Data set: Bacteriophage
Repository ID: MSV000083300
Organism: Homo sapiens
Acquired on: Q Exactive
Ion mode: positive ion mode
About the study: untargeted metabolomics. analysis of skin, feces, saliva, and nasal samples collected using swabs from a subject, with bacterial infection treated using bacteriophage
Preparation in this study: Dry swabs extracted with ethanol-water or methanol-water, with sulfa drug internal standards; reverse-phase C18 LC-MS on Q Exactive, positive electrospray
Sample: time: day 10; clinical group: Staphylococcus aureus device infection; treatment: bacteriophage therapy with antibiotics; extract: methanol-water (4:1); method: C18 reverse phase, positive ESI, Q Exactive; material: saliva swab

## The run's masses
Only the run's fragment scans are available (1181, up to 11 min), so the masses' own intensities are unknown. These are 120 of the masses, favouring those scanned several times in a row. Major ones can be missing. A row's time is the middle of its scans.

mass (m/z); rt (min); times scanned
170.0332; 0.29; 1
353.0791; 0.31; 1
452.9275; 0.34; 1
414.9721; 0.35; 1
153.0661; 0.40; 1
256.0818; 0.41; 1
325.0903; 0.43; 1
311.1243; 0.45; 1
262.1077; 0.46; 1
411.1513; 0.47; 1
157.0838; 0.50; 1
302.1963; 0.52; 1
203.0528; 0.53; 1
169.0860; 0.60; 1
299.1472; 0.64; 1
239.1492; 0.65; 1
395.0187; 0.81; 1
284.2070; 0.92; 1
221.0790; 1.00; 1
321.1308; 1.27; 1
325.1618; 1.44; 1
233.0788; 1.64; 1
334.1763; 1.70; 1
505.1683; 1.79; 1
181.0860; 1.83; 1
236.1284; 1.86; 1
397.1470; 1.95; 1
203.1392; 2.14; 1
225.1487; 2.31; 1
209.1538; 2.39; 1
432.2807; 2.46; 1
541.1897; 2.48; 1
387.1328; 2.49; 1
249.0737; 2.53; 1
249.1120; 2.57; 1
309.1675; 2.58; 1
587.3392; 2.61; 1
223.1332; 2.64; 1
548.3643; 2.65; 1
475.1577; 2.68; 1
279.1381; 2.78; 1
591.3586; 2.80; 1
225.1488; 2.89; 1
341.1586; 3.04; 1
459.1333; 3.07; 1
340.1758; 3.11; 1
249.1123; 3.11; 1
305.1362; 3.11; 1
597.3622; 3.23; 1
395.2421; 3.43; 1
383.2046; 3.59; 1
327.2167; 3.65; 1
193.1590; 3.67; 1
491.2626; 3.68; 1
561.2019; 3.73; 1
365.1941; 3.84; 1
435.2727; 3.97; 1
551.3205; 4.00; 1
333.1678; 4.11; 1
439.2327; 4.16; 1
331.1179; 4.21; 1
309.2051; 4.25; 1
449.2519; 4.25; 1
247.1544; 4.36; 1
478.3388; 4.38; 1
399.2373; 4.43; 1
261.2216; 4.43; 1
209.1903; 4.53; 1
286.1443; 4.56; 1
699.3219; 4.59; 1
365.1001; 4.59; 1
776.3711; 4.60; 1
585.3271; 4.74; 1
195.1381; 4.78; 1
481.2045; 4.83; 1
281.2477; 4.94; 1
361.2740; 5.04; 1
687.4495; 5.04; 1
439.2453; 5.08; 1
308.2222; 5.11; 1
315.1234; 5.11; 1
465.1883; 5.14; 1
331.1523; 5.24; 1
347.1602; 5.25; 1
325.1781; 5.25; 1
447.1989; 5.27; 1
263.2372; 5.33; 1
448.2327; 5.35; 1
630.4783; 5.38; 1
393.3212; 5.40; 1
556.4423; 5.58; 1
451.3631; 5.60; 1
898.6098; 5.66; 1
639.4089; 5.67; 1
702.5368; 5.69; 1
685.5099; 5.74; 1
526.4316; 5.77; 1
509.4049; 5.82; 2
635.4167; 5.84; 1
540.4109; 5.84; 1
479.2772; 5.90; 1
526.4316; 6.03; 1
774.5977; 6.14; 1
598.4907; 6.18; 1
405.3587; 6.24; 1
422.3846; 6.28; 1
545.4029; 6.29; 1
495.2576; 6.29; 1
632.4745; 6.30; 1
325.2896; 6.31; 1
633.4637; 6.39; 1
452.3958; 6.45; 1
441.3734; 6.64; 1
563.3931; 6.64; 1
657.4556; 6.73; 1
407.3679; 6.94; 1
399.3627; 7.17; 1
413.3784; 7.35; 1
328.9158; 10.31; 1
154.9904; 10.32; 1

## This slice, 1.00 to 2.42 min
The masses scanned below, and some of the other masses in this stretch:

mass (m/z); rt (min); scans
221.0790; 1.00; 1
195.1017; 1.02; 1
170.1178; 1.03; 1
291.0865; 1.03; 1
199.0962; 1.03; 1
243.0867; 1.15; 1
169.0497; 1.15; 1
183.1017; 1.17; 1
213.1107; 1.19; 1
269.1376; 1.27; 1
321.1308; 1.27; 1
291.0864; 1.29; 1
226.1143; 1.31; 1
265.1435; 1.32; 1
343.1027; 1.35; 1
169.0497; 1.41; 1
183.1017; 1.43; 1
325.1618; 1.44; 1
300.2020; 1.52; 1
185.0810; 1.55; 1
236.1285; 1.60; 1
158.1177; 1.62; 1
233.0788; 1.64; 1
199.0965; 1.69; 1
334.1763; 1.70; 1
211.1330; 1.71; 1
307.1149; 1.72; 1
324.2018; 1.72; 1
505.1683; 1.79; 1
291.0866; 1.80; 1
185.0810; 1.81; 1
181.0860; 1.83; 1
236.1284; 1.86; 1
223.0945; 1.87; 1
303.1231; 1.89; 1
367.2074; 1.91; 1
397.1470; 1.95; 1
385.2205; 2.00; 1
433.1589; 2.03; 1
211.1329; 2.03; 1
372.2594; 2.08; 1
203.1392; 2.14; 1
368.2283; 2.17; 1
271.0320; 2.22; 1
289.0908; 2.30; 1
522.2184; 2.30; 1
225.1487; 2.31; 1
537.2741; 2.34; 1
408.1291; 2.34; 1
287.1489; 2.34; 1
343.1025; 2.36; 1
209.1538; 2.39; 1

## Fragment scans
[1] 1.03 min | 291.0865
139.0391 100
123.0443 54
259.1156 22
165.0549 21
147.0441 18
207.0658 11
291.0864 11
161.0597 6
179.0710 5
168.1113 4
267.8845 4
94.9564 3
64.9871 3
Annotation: Neutral formula C15H14O6 ([M+H]+); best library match epicatechin, SMILES c1c(O)cc(O)c2c1OC(c1ccc(O)c(O)c1)C(O)C2. Could also be 3`,4,4`,5,7-Pentahydroxyflavan (Oc1cc(O)c2c(c1)OC(c1ccc(O)c(O)c1)CC2O). Class: Flavonoids.
Annotated peaks: m/z 123.0443 C7H7O2+; m/z 139.0391 C7H7O3+; m/z 147.0441 C9H7O2+; m/z 161.0597 C10H9O2+; m/z 165.0549 C9H9O3+; m/z 179.0710 C10H11O3+; m/z 207.0658 C11H11O4+ loss of C4H4O2; m/z 291.0864 C15H15O6+ precursor

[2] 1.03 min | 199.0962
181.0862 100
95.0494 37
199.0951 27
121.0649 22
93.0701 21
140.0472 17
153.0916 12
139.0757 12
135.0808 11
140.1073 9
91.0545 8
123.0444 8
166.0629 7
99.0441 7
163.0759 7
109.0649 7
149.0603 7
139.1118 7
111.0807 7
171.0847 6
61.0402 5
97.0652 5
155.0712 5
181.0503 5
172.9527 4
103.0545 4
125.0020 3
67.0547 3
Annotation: Ion C10H15O4+, likely [M+H]+ of C10H14O4; structure open.
Annotated peaks: m/z 91.0545 C7H7+; m/z 93.0701 C7H9+; m/z 95.0494 C6H7O+; m/z 97.0652 C6H9O+; m/z 99.0441 C5H7O2+; m/z 109.0649 C7H9O+ loss of C3H6O3; m/z 111.0807 C7H11O+ loss of C3H4O3; m/z 121.0649 C8H9O+ loss of C2H6O3; m/z 123.0444 C7H7O2+ loss of C3H8O2; m/z 135.0808 C9H11O+ loss of CH2O2 + H2O; m/z 139.0757 C8H11O2+ loss of C2H4O2; m/z 140.0472 C7H8O3+•; m/z 149.0603 C9H9O2+; m/z 153.0916 C9H13O2+ loss of CH2O2; m/z 155.0712 C8H11O3+ loss of C2H4O; m/z 163.0759 C10H11O2+ loss of 2 H2O; m/z 181.0862 C10H13O3+ loss of H2O; m/z 199.0951 C10H15O4+ precursor

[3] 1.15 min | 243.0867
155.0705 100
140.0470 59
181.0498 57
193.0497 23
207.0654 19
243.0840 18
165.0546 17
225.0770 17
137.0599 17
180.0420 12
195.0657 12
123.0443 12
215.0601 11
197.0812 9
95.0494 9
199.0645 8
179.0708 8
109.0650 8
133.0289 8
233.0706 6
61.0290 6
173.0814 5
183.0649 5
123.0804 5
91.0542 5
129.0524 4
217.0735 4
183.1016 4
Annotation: Ion C11H15O6+, likely [M+H]+ of C11H14O6; structure open. Class: Organooxygen compounds.
Chance of each structure for C11H14O6 [M+H]+: 0.48 2,3-dihydroxy-1-(4-hydroxy-3,5-dimethoxyphenyl)propan-1-one, COc1cc(C(=O)C(O)CO)cc(OC)c1O; 0.04 methyl 2-hydroxy-2-(4-hydroxy-3,5-dimethoxyphenyl)acetate, COC(=O)C(O)c1cc(OC)c(O)c(OC)c1; 0.48 not listed
Annotated peaks: m/z 61.0290 C2H5O2+; m/z 91.0542 C7H7+; m/z 95.0494 C6H7O+; m/z 109.0650 C7H9O+; m/z 123.0443 C7H7O2+; m/z 123.0804 C8H11O+; m/z 133.0289 C8H5O2+; m/z 137.0599 C8H9O2+; m/z 140.0470 C7H8O3+•; m/z 155.0705 C8H11O3+ loss of C3H4O3; m/z 165.0546 C9H9O3+ loss of C2H6O3; m/z 173.0814 C8H13O4+ loss of C3H2O2; m/z 179.0708 C10H11O3+ loss of CH2O2 + H2O; m/z 180.0420 C9H8O4+•; m/z 181.0498 C9H9O4+ loss of C2H6O2; m/z 183.0649 C9H11O4+ loss of C2H4O2; m/z 193.0497 C10H9O4+; m/z 195.0657 C10H11O4+ loss of CH4O2; m/z 197.0812 C10H13O4+ loss of CH2O2; m/z 207.0654 C11H11O4+ loss of 2 H2O; m/z 225.0770 C11H13O5+ loss of H2O; m/z 243.0840 C11H15O6+ precursor

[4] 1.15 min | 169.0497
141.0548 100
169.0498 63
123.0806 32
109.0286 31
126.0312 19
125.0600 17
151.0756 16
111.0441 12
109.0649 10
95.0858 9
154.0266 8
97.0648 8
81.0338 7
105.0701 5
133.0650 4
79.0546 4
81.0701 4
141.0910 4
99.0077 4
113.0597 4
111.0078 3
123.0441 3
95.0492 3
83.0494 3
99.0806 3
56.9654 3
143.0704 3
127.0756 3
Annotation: Ion C8H9O4+, likely [M+H]+ of C8H8O4; structure open.
Chance of each structure for C8H8O4 [M+H]+: 0.18 2,6-Dimethoxyquinone, COC1=CC(=O)C=C(OC)C1=O; 0.14 2,5-Dimethoxy-1,4-benzoquinone, COC1=CC(=O)C(OC)=CC1=O; 0.05 4,5-dimethoxycyclohexa-3,5-diene-1,2-dione, COC1=CC(=O)C(=O)C=C1OC; 0.04 3,5-dimethoxycyclohexa-3,5-diene-1,2-dione, COC1=CC(=O)C(=O)C(OC)=C1; 0.59 not listed
Annotated peaks: m/z 79.0546 C6H7+ loss of C2H2O4; m/z 81.0338 C5H5O+ loss of C3H4O3; m/z 81.0701 C6H9+ loss of C2O4; m/z 97.0648 C6H9O+ loss of C2O3; m/z 109.0286 C6H5O2+ loss of C2H4O2; m/z 111.0441 C6H7O2+ loss of C2H2O2; m/z 125.0600 C7H9O2+ loss of CO2; m/z 126.0312 C6H6O3+•; m/z 141.0548 C7H9O3+ loss of CO; m/z 169.0498 C8H9O4+ precursor

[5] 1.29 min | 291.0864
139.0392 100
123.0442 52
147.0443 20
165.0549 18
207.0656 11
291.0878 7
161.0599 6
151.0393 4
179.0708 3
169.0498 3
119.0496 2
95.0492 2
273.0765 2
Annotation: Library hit: epicatechin; C15H14O6; [M+H]+; Oc1cc(O)c2c(c1)OC(c1ccc(O)c(O)c1)C(O)C2. Alternative with the same formula: 3`,4,4`,5,7-Pentahydroxyflavan (Oc1cc(O)c2c(c1)OC(c1ccc(O)c(O)c1)CC2O). Class: Flavonoids.
Annotated peaks: m/z 95.0492 C6H7O+; m/z 119.0496 C8H7O+; m/z 123.0442 C7H7O2+; m/z 139.0392 C7H7O3+; m/z 147.0443 C9H7O2+; m/z 151.0393 C8H7O3+; m/z 161.0599 C10H9O2+; m/z 165.0549 C9H9O3+; m/z 169.0498 C8H9O4+; m/z 179.0708 C10H11O3+; m/z 207.0656 C11H11O4+ loss of C4H4O2; m/z 273.0765 C15H13O5+ loss of H2O; m/z 291.0878 C15H15O6+ precursor

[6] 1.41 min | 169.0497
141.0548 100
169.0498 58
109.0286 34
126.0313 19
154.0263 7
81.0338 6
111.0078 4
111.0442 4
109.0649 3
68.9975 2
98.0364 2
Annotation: Composition C8H9O4+; not identified further.
Annotated peaks: m/z 81.0338 C5H5O+ loss of C3H4O3; m/z 109.0286 C6H5O2+ loss of C2H4O2; m/z 126.0313 C6H6O3+•; m/z 141.0548 C7H9O3+ loss of CO; m/z 169.0498 C8H9O4+ precursor

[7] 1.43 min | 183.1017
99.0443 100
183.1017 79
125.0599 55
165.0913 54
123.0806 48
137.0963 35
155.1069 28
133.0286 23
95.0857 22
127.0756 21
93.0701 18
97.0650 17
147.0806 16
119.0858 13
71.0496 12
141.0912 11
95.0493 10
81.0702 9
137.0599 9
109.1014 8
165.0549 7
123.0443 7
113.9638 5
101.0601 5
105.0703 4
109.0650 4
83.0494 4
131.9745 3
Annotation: Composition C10H15O3+; not identified further.
Annotated peaks: m/z 71.0496 C4H7O+; m/z 81.0702 C6H9+; m/z 83.0494 C5H7O+; m/z 93.0701 C7H9+ loss of C3H6O3; m/z 95.0493 C6H7O+ loss of C4H8O2; m/z 95.0857 C7H11+ loss of C3H4O3; m/z 97.0650 C6H9O+ loss of C4H6O2; m/z 99.0443 C5H7O2+ loss of C5H8O; m/z 101.0601 C5H9O2+ loss of C5H6O; m/z 105.0703 C8H9+ loss of C2H6O3; m/z 109.0650 C7H9O+ loss of C3H6O2; m/z 109.1014 C8H13+ loss of C2H2O3; m/z 119.0858 C9H11+ loss of CH2O2 + H2O; m/z 123.0443 C7H7O2+ loss of C3H8O; m/z 123.0806 C8H11O+ loss of C2H4O2; m/z 125.0599 C7H9O2+ loss of C3H6O; m/z 127.0756 C7H11O2+ loss of C3H4O; m/z 137.0599 C8H9O2+ loss of C2H6O; m/z 137.0963 C9H13O+ loss of CH2O2; m/z 141.0912 C8H13O2+ loss of C2H2O; m/z 147.0806 C10H11O+ loss of 2 H2O; m/z 155.1069 C9H15O2+ loss of CO; m/z 165.0913 C10H13O2+ loss of H2O; m/z 183.1017 C10H15O3+ precursor

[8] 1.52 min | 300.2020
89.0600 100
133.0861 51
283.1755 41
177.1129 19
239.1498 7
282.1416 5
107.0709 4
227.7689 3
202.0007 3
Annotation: Hexaethylene glycol, OCCOCCOCCOCCOCCOCCO; C12H26O7, [M+NH4]+. No standard was run. Class: Organooxygen compounds.
Chance of each structure for C12H26O7 [M+NH4]+: 0.94 Hexaethylene glycol, OCCOCCOCCOCCOCCOCCO; 0.06 not listed
Annotated peaks: m/z 89.0600 C4H9O2+ from *CCOCCO; m/z 133.0861 C6H13O3+ from *CCOCCOCCO; m/z 239.1498 C10H23O6+ from *OCCOCCOCCOCCOCCO; m/z 283.1755 C12H27O7+ loss of NH3

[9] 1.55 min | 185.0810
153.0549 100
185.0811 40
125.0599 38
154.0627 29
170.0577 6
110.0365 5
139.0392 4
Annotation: Level 2: 3,4,5-Trimethoxyphenol | C9H12O4 | [M+H]+ | COc1cc(O)cc(OC)c1OC. Belongs to Benzenoids / Phenols.
Annotated peaks: m/z 125.0599 C7H9O2+ loss of C2H4O2; m/z 139.0392 C7H7O3+ loss of C2H6O; m/z 153.0549 C8H9O3+ loss of CH4O; m/z 154.0627 C8H10O3+•; m/z 185.0811 C9H13O4+ precursor

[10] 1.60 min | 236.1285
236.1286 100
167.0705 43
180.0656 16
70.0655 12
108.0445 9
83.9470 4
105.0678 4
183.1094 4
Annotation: Composition C13H18NO3+; not identified further.
Annotated peaks: m/z 70.0655 C4H8N+; m/z 108.0445 C6H6NO+; m/z 167.0705 C9H11O3+ loss of C4H7N; m/z 180.0656 C9H10NO3+ loss of C4H8; m/z 236.1286 C13H18NO3+ precursor

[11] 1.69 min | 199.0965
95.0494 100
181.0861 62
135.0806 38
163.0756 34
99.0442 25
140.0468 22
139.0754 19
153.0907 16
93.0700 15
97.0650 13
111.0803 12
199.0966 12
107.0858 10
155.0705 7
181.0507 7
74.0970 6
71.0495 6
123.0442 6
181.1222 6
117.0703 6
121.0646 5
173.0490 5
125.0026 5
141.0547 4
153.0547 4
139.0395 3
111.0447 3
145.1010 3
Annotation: Ion C10H15O4+, likely [M+H]+ of C10H14O4; structure open.
Annotated peaks: m/z 71.0495 C4H7O+; m/z 93.0700 C7H9+; m/z 95.0494 C6H7O+; m/z 97.0650 C6H9O+; m/z 99.0442 C5H7O2+; m/z 107.0858 C8H11+ loss of C2H4O4; m/z 111.0803 C7H11O+ loss of C3H4O3; m/z 117.0703 C9H9+; m/z 121.0646 C8H9O+ loss of C2H6O3; m/z 123.0442 C7H7O2+ loss of C3H8O2; m/z 135.0806 C9H11O+ loss of CH2O2 + H2O; m/z 139.0754 C8H11O2+ loss of C2H4O2; m/z 140.0468 C7H8O3+•; m/z 141.0547 C7H9O3+ loss of C3H6O; m/z 153.0907 C9H13O2+ loss of CH2O2; m/z 155.0705 C8H11O3+ loss of C2H4O; m/z 163.0756 C10H11O2+ loss of 2 H2O; m/z 181.0861 C10H13O3+ loss of H2O; m/z 199.0966 C10H15O4+ precursor

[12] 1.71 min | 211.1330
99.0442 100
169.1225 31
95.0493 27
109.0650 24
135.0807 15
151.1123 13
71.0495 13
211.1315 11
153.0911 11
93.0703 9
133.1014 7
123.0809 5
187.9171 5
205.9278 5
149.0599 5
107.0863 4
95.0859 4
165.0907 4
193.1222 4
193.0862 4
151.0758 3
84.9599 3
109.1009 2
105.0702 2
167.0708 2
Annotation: Composition C12H19O3+; not identified further.
Annotated peaks: m/z 71.0495 C4H7O+; m/z 93.0703 C7H9+; m/z 95.0493 C6H7O+; m/z 95.0859 C7H11+; m/z 99.0442 C5H7O2+; m/z 107.0863 C8H11+; m/z 109.0650 C7H9O+; m/z 123.0809 C8H11O+ loss of C4H8O2; m/z 133.1014 C10H13+ loss of C2H6O3; m/z 135.0807 C9H11O+ loss of C3H8O2; m/z 149.0599 C9H9O2+; m/z 151.1123 C10H15O+ loss of C2H4O2; m/z 153.0911 C9H13O2+ loss of C3H6O; m/z 165.0907 C10H13O2+ loss of C2H6O; m/z 169.1225 C10H17O2+ loss of C2H2O; m/z 193.1222 C12H17O2+ loss of H2O; m/z 211.1315 C12H19O3+ precursor

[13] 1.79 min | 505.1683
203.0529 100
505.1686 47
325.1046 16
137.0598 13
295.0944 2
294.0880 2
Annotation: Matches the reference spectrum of Hovetrichoside A. Formula C23H30O11, ion [M+Na]+, structure COc1cc(C(CO)C(OC2OC(CO)C(O)C(O)C2O)c2ccc(O)c(OC)c2)ccc1O. Regioisomers cannot be ruled out by MS2. Compound class: Phenylpropanoids and polyketides / Stilbenes.
Annotated peaks: m/z 137.0598 C8H9O2+; m/z 203.0529 C6H12NaO6+; m/z 295.0944 C16H16NaO4+; m/z 325.1046 C17H18NaO5+; m/z 505.1686 C23H30NaO11+ precursor

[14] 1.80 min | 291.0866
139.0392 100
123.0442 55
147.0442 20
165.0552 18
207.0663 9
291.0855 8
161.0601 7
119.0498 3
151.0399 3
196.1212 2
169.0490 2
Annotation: Neutral formula C15H14O6 ([M+H]+); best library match epicatechin, SMILES Oc1cc(O)c2c(c1)OC(c1ccc(O)c(O)c1)C(O)C2. Could also be 3`,4,4`,5,7-Pentahydroxyflavan (Oc1cc(O)c2c(c1)OC(c1ccc(O)c(O)c1)CC2O). Class: Phenylpropanoids and polyketides > Flavonoids.
Annotated peaks: m/z 119.0498 C8H7O+; m/z 123.0442 C7H7O2+; m/z 139.0392 C7H7O3+; m/z 147.0442 C9H7O2+; m/z 151.0399 C8H7O3+; m/z 161.0601 C10H9O2+; m/z 165.0552 C9H9O3+; m/z 169.0490 C8H9O4+; m/z 207.0663 C11H11O4+ loss of C4H4O2; m/z 291.0855 C15H15O6+ precursor

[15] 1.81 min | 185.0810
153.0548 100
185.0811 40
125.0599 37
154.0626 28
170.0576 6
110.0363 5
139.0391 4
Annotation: Level 2: 3,4,5-Trimethoxyphenol | C9H12O4 | [M+H]+ | COc1cc(O)cc(OC)c1OC. Compound class: Benzenoids > Phenols.
Annotated peaks: m/z 125.0599 C7H9O2+ loss of C2H4O2; m/z 139.0391 C7H7O3+ loss of C2H6O; m/z 153.0548 C8H9O3+ loss of CH4O; m/z 154.0626 C8H10O3+•; m/z 185.0811 C9H13O4+ precursor

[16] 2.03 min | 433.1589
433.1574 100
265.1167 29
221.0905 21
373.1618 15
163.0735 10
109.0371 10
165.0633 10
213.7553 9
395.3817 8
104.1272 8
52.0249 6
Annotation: Formula candidates: C19H24F3N2O6+, score 0.08. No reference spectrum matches.

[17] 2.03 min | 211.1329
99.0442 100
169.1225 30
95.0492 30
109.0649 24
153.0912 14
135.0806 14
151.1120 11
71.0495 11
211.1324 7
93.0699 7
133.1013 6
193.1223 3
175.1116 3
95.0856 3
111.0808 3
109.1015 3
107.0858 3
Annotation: Composition C12H19O3+; not identified further.
Annotated peaks: m/z 71.0495 C4H7O+; m/z 93.0699 C7H9+; m/z 95.0492 C6H7O+; m/z 99.0442 C5H7O2+; m/z 109.0649 C7H9O+; m/z 133.1013 C10H13+ loss of C2H6O3; m/z 135.0806 C9H11O+ loss of C3H8O2; m/z 151.1120 C10H15O+ loss of C2H4O2; m/z 153.0912 C9H13O2+ loss of C3H6O; m/z 169.1225 C10H17O2+ loss of C2H2O; m/z 211.1324 C12H19O3+ precursor

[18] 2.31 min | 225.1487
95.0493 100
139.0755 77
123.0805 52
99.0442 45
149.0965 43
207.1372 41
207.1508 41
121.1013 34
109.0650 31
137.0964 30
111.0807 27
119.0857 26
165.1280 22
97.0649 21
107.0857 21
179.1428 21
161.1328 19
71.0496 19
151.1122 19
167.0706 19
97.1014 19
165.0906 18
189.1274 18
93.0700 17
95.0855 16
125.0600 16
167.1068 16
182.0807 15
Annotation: Composition C13H21O3+; not identified further.
Annotated peaks: m/z 71.0496 C4H7O+; m/z 93.0700 C7H9+; m/z 95.0493 C6H7O+; m/z 95.0855 C7H11+; m/z 97.0649 C6H9O+; m/z 97.1014 C7H13+; m/z 99.0442 C5H7O2+; m/z 107.0857 C8H11+; m/z 109.0650 C7H9O+; m/z 111.0807 C7H11O+; m/z 119.0857 C9H11+; m/z 121.1013 C9H13+; m/z 123.0805 C8H11O+; m/z 125.0600 C7H9O2+; m/z 137.0964 C9H13O+ loss of C4H8O2; m/z 139.0755 C8H11O2+ loss of C5H10O; m/z 149.0965 C10H13O+ loss of C3H8O2; m/z 151.1122 C10H15O+ loss of C3H6O2; m/z 161.1328 C12H17+ loss of CH2O2 + H2O; m/z 165.0906 C10H13O2+ loss of C3H8O; m/z 165.1280 C11H17O+ loss of C2H4O2; m/z 167.0706 C9H11O3+ loss of C4H10; m/z 167.1068 C10H15O2+ loss of C3H6O; m/z 179.1428 C12H19O+ loss of CH2O2; m/z 189.1274 C13H17O+ loss of 2 H2O

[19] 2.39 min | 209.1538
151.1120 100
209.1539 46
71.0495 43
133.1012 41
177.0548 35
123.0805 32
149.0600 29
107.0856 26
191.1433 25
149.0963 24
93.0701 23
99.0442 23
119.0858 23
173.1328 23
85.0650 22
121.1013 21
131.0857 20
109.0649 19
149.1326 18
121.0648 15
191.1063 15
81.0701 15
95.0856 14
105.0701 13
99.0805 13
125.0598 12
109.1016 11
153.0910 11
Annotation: Composition C13H21O2+; not identified further.
Annotated peaks: m/z 71.0495 C4H7O+; m/z 81.0701 C6H9+; m/z 85.0650 C5H9O+; m/z 93.0701 C7H9+; m/z 95.0856 C7H11+; m/z 99.0442 C5H7O2+; m/z 99.0805 C6H11O+; m/z 105.0701 C8H9+; m/z 107.0856 C8H11+; m/z 109.0649 C7H9O+; m/z 109.1016 C8H13+; m/z 119.0858 C9H11+ loss of C4H10O2; m/z 121.0648 C8H9O+ loss of C5H12O; m/z 121.1013 C9H13+ loss of C4H8O2; m/z 123.0805 C8H11O+ loss of C5H10O; m/z 125.0598 C7H9O2+ loss of C6H12; m/z 131.0857 C10H11+; m/z 133.1012 C10H13+ loss of C3H8O2; m/z 149.0963 C10H13O+ loss of C3H8O; m/z 149.1326 C11H17+ loss of C2H4O2; m/z 151.1120 C10H15O+ loss of C3H6O; m/z 153.0910 C9H13O2+ loss of C4H8; m/z 173.1328 C13H17+ loss of 2 H2O; m/z 191.1433 C13H19O+ loss of H2O; m/z 209.1539 C13H21O2+ precursor

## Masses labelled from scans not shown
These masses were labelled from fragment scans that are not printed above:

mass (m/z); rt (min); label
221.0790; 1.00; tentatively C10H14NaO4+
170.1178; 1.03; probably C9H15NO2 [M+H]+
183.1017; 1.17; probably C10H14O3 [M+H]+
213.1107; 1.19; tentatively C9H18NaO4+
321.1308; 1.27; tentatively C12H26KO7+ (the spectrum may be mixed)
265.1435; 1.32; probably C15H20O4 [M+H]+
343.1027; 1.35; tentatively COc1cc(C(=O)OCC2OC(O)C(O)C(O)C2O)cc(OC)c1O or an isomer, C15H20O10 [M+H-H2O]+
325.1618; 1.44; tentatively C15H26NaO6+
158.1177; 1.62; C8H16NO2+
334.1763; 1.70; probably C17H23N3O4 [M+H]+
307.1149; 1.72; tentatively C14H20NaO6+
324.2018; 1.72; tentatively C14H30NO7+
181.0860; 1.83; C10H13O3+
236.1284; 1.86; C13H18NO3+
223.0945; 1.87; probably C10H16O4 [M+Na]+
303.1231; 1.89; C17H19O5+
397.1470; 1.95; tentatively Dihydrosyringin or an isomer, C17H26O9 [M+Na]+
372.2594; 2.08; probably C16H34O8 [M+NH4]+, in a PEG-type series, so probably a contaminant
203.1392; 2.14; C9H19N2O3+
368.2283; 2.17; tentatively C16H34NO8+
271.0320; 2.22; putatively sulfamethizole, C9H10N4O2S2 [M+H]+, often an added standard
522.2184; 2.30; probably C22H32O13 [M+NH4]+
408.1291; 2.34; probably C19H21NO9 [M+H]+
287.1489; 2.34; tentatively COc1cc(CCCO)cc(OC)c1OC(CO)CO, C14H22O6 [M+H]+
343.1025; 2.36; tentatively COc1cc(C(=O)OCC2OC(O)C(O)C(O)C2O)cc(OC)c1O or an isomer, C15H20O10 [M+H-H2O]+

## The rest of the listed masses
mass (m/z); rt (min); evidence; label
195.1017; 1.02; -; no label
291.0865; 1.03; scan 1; putatively epicatechin or an isomer, C15H14O6 [M+H]+
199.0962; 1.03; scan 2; probably C10H14O4 [M+H]+
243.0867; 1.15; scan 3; probably C11H14O6 [M+H]+
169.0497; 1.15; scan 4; probably C8H8O4 [M+H]+
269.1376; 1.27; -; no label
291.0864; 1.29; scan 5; putatively epicatechin or an isomer, C15H14O6 [M+H]+
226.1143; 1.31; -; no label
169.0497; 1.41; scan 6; C8H9O4+
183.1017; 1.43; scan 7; C10H15O3+
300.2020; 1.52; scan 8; Hexaethylene glycol, C12H26O7 [M+NH4]+, usually a lab contaminant
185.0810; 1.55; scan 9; putatively 3,4,5-Trimethoxyphenol, C9H12O4 [M+H]+
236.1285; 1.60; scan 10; C13H18NO3+
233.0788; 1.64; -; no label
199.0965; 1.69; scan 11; probably C10H14O4 [M+H]+
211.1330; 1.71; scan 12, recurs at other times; C12H19O3+ (perhaps background, or a peak's tail)
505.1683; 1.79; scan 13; putatively Hovetrichoside A or an isomer, C23H30O11 [M+Na]+
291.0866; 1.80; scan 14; putatively epicatechin or an isomer, C15H14O6 [M+H]+
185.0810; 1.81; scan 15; putatively 3,4,5-Trimethoxyphenol, C9H12O4 [M+H]+
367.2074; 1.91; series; likely an ethoxylated polymer, one of a series 44.026 Da apart in neutral mass
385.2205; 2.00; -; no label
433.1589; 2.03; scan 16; no label
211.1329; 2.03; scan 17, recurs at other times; C12H19O3+ (perhaps background, or a peak's tail)
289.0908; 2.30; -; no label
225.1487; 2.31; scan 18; C13H21O3+
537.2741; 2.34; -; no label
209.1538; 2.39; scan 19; C13H21O2+